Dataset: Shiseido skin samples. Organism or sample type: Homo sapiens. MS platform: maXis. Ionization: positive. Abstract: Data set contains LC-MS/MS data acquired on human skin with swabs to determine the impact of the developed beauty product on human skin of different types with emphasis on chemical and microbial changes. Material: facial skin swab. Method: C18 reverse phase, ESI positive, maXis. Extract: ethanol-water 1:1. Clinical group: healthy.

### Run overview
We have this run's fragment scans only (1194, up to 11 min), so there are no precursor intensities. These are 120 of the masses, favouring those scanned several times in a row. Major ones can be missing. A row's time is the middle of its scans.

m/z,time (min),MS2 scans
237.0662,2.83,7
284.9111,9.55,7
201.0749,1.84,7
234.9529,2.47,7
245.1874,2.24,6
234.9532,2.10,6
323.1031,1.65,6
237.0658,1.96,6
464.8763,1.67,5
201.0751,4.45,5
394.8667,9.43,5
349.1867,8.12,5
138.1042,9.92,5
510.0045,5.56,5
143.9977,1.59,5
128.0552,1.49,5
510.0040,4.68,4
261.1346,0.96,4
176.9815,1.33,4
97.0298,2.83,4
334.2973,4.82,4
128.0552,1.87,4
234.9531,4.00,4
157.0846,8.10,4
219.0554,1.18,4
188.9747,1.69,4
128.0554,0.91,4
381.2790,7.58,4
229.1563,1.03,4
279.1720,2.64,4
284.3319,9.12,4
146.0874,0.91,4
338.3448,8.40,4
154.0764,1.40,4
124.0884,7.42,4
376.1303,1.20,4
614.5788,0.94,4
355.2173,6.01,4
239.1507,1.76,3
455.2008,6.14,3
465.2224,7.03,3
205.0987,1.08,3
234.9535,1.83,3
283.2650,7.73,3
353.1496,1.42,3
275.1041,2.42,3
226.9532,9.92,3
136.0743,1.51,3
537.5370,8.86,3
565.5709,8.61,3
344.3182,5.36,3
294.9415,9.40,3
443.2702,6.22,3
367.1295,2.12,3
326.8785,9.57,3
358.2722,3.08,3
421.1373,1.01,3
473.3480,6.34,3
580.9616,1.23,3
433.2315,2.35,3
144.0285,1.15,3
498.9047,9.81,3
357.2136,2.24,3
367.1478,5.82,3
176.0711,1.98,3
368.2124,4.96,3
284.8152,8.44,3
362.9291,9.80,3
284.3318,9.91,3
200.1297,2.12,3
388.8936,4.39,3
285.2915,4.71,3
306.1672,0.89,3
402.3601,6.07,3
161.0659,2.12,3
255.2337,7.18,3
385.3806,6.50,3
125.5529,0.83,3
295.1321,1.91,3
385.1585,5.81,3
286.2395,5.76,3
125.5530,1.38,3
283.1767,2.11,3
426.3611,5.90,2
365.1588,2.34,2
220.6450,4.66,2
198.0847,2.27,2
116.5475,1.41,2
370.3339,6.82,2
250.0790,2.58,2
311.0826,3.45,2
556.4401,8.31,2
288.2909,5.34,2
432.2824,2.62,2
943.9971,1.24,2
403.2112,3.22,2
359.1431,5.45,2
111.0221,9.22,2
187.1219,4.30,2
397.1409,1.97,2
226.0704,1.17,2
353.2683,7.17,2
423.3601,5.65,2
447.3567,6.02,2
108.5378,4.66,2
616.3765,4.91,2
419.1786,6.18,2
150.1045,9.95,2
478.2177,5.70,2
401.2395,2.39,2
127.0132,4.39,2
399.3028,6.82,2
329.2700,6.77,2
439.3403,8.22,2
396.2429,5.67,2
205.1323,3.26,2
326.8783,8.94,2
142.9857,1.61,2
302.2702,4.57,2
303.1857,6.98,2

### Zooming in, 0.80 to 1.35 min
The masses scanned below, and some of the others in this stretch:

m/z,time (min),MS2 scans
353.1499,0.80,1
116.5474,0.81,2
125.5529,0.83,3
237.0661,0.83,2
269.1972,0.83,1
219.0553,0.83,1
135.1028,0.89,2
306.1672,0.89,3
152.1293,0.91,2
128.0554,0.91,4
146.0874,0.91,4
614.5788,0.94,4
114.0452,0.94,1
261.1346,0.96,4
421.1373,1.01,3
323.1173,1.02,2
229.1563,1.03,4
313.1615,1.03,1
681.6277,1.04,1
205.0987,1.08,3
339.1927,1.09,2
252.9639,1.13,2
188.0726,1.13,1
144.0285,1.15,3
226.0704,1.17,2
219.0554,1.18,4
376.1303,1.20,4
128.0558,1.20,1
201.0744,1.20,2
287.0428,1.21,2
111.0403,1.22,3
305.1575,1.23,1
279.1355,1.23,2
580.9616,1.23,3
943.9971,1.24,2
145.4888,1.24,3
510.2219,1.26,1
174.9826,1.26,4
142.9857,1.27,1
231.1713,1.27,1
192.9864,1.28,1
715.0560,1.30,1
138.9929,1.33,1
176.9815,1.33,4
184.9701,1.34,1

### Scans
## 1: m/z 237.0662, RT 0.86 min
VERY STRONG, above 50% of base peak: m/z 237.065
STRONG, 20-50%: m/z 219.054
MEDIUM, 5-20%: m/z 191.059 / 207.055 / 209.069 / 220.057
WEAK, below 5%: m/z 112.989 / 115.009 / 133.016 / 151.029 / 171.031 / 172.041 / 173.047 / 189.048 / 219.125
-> Tentative composition C14H9N2O2+. A better scan would help confirm this.
Peaks: 237.065: C14H9N2O2+ (precursor); 209.069: C13H9N2O+ loss of CO; 207.055: C13H7N2O+ loss of CH2O; 191.059: C13H7N2+ loss of CH2O2

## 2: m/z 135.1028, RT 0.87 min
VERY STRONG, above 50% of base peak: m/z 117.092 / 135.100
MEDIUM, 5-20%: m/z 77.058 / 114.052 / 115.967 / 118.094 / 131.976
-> Ion C6H15O3+, likely [M+H]+ of C6H14O3; structure open. Likely class: Organooxygen compounds. A better scan would help confirm this.
Peaks: 135.100: C6H15O3+ (precursor); 117.092: C6H13O2+ loss of H2O; 77.058: C3H9O2+ loss of C3H6O

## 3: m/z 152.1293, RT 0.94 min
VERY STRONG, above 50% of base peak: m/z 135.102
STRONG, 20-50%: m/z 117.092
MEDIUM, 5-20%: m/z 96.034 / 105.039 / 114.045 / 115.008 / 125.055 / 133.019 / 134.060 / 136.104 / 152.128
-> Comes out with scan 2, and together they fit one molecule, C6H14O3, as [M+H]+ there and [M+NH4]+ here. That would make the ion C6H18NO3+.
Peaks: 152.128: C6H18NO3+ (precursor); 135.102: C6H15O3+ loss of NH3; 117.092: C6H13O2+ loss of H2O + NH3
Ranked candidates for C6H14O3 [M+NH4]+: 1,1'-oxydi-2-propanol, CC(O)COCC(C)O 0.12; 2-(2-Ethoxyethoxy)ethanol, CCOCCOCCO 0.09; not listed 0.79

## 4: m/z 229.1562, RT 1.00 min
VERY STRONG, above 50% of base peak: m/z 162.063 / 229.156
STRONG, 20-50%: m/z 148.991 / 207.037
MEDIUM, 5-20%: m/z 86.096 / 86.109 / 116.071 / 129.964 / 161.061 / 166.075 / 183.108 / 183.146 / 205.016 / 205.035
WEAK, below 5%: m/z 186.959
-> Tentative composition C11H21N2O3+. A better scan would help confirm this. Much of the strong signal is not assigned to this ion.

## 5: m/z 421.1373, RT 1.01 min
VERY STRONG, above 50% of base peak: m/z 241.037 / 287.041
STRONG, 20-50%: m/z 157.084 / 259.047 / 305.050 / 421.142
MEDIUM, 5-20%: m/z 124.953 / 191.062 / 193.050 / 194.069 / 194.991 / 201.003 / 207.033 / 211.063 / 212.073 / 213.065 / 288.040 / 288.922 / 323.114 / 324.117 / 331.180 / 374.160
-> Tentative formulas, best first: C18H21N4O8+, score 0.09. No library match.

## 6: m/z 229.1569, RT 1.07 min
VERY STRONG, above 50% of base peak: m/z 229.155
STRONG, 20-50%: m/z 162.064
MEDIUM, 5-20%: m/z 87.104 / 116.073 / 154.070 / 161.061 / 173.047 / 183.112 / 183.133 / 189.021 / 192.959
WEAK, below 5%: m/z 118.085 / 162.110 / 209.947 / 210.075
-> The ion is C11H21N2O3+. A better scan would help confirm this.

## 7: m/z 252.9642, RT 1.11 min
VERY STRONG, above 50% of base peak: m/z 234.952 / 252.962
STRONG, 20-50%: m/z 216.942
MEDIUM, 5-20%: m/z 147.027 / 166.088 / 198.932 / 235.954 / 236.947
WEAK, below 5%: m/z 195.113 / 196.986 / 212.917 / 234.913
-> Reads as inorganic or metal-containing ion.

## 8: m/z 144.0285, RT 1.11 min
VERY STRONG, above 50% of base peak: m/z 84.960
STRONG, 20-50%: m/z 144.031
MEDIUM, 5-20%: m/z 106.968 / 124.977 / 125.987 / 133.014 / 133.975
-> Reads as inorganic or metal-containing ion.

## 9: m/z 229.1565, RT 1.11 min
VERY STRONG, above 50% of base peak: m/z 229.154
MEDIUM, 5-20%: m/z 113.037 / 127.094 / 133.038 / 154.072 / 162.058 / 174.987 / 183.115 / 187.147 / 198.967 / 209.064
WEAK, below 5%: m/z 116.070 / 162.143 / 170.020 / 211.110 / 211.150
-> The ion is C11H21N2O3+. A better scan would help confirm this.

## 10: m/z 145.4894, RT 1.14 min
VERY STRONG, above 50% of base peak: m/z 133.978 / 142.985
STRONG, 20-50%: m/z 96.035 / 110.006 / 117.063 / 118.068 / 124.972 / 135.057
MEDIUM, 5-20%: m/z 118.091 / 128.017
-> Reads as inorganic or metal-containing ion. A better scan would help confirm this.

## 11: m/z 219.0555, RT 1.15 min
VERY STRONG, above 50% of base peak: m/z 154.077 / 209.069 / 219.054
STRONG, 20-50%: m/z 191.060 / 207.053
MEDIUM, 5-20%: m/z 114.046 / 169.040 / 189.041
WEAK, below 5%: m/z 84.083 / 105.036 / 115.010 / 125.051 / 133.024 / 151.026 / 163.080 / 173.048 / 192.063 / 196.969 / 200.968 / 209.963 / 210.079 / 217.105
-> Reads as calcium adduct ion (CaC7H15O5+). A better scan would help confirm this.

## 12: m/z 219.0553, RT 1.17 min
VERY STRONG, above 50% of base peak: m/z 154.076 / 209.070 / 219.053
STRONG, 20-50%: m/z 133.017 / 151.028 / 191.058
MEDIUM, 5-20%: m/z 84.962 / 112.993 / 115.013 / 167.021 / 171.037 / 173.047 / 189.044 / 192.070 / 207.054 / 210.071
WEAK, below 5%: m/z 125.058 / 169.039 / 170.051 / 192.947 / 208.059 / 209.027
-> Reads as metal adduct ion.

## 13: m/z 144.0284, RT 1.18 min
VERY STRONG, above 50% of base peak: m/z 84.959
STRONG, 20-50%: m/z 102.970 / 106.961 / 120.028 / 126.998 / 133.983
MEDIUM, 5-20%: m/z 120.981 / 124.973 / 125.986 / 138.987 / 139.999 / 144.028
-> Reads as inorganic or metal-containing ion.

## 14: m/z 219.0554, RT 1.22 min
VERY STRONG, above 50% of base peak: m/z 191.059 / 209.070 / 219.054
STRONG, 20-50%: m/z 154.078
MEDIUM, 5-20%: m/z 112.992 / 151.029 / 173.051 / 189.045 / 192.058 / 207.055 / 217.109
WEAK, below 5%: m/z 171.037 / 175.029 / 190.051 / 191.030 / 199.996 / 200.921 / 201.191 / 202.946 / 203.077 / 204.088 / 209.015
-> Reads as calcium adduct ion (CaC7H15O5+). A better scan would help confirm this.

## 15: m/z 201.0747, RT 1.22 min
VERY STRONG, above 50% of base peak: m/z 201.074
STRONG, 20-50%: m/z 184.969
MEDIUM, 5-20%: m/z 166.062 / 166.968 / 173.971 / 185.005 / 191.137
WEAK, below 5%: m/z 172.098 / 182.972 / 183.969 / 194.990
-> Reads as inorganic or metal-containing ion. A better scan would help confirm this.

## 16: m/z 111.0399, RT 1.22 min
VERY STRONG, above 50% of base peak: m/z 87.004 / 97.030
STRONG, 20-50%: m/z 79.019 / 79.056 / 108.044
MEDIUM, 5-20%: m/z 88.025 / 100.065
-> No formula scored well. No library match.

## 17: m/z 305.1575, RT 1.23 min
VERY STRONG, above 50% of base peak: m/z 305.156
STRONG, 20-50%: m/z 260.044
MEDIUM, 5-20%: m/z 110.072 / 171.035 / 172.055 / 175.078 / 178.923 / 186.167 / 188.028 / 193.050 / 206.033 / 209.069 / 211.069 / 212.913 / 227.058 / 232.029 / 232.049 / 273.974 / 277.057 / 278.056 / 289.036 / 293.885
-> Tentative composition C12H26NaO7+. This ion alone may not settle the call.

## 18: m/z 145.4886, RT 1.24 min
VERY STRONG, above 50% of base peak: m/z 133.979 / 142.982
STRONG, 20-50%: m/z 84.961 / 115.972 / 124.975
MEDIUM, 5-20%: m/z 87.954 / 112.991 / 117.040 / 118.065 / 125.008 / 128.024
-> Reads as inorganic or metal-containing ion.

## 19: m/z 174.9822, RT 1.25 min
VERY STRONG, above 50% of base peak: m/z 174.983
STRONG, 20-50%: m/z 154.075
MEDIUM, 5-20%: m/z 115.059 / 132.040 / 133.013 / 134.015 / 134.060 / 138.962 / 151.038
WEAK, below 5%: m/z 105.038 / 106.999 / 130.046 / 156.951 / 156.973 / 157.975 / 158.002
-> Reads as inorganic or metal-containing ion. A better scan would help confirm this.

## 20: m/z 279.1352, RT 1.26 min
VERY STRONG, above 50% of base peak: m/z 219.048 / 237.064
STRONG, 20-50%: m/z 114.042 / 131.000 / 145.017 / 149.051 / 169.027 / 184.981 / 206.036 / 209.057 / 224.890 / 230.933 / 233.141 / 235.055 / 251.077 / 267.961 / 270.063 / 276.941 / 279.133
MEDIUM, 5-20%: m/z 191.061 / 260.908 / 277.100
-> Tentative composition C14H19N2O4+. A better scan would help confirm this. Much of the strong signal is not assigned to this ion.

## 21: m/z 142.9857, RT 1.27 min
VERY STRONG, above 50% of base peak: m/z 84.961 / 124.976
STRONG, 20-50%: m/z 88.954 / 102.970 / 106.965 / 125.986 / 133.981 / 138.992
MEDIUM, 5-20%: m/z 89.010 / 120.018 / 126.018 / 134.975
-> Reads as inorganic or metal-containing ion.

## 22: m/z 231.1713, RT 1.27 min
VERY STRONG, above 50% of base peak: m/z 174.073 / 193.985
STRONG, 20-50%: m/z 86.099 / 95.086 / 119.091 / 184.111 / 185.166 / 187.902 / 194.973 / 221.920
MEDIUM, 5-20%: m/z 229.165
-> Mass differences fit CH2O2 to 185.166. Fragments with one fitting formula: 95.086 C7H11+. No formula scored well. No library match.

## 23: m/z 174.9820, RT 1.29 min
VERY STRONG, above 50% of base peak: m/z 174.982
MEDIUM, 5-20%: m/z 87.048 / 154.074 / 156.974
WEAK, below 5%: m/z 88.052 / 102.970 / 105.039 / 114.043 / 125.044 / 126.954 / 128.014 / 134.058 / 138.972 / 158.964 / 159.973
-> Reads as inorganic or metal-containing ion. A better scan would help confirm this.

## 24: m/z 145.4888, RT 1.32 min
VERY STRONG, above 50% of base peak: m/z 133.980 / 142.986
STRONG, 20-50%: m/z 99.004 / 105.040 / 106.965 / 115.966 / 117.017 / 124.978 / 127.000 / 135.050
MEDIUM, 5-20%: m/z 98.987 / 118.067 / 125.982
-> Reads as inorganic or metal-containing ion.

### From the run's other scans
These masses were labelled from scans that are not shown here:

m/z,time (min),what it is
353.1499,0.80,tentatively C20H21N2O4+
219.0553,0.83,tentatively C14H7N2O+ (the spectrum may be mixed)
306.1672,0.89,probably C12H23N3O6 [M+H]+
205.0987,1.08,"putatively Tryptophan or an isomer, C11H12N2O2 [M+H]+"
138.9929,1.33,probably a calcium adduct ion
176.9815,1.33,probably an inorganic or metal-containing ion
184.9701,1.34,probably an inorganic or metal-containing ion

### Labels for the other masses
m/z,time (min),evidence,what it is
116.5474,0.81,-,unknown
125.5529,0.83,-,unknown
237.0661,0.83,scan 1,tentatively C14H9N2O2+
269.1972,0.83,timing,probably [2M+H]+ of the molecule that gives 135.1028 (C6H14O3)
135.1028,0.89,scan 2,probably C6H14O3 [M+H]+
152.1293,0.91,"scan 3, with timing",probably [M+NH4]+ of the molecule that gives 135.1028 (C6H14O3)
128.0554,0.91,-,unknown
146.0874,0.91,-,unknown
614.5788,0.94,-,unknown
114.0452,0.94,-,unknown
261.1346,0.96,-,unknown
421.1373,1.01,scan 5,unknown
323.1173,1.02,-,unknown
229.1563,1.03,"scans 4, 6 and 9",tentatively C11H21N2O3+ (the spectrum may be mixed)
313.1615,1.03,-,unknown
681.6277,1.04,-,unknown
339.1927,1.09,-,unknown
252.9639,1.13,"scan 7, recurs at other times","probably an inorganic or metal-containing ion (perhaps background, or a peak's tail)"
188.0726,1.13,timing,probably [M+H-NH3]+ of the molecule that gives 205.0987 (putatively Tryptophan or an isomer)
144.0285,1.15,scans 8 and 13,probably an inorganic or metal-containing ion
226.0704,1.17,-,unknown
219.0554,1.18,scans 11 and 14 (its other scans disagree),probably a calcium adduct ion
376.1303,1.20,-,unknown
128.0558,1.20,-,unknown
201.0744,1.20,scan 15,probably an inorganic or metal-containing ion
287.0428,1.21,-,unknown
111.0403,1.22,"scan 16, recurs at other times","unknown (perhaps background, or a peak's tail)"
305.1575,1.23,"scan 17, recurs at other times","tentatively C12H26NaO7+ (perhaps background, or a peak's tail)"
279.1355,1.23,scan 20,tentatively C14H19N2O4+ (the spectrum may be mixed)
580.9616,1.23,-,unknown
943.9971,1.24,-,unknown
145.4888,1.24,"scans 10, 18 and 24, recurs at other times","probably an inorganic or metal-containing ion (perhaps background, or a peak's tail)"
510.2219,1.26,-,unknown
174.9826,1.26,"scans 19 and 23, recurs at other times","probably an inorganic or metal-containing ion (perhaps background, or a peak's tail)"
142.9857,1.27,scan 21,probably an inorganic or metal-containing ion
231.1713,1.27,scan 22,unknown
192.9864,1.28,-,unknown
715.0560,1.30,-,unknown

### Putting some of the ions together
- At 0.89 min, 3 masses probably come from one molecule, C6H14O3: 135.1028 [M+H]+, 152.1293 [M+NH4]+ and 269.1972 [2M+H]+.
- At 1.08 min, 2 masses probably come from one molecule, putatively Tryptophan or an isomer (C11H12N2O2): 205.0987 [M+H]+ and 188.0726 [M+H-NH3]+.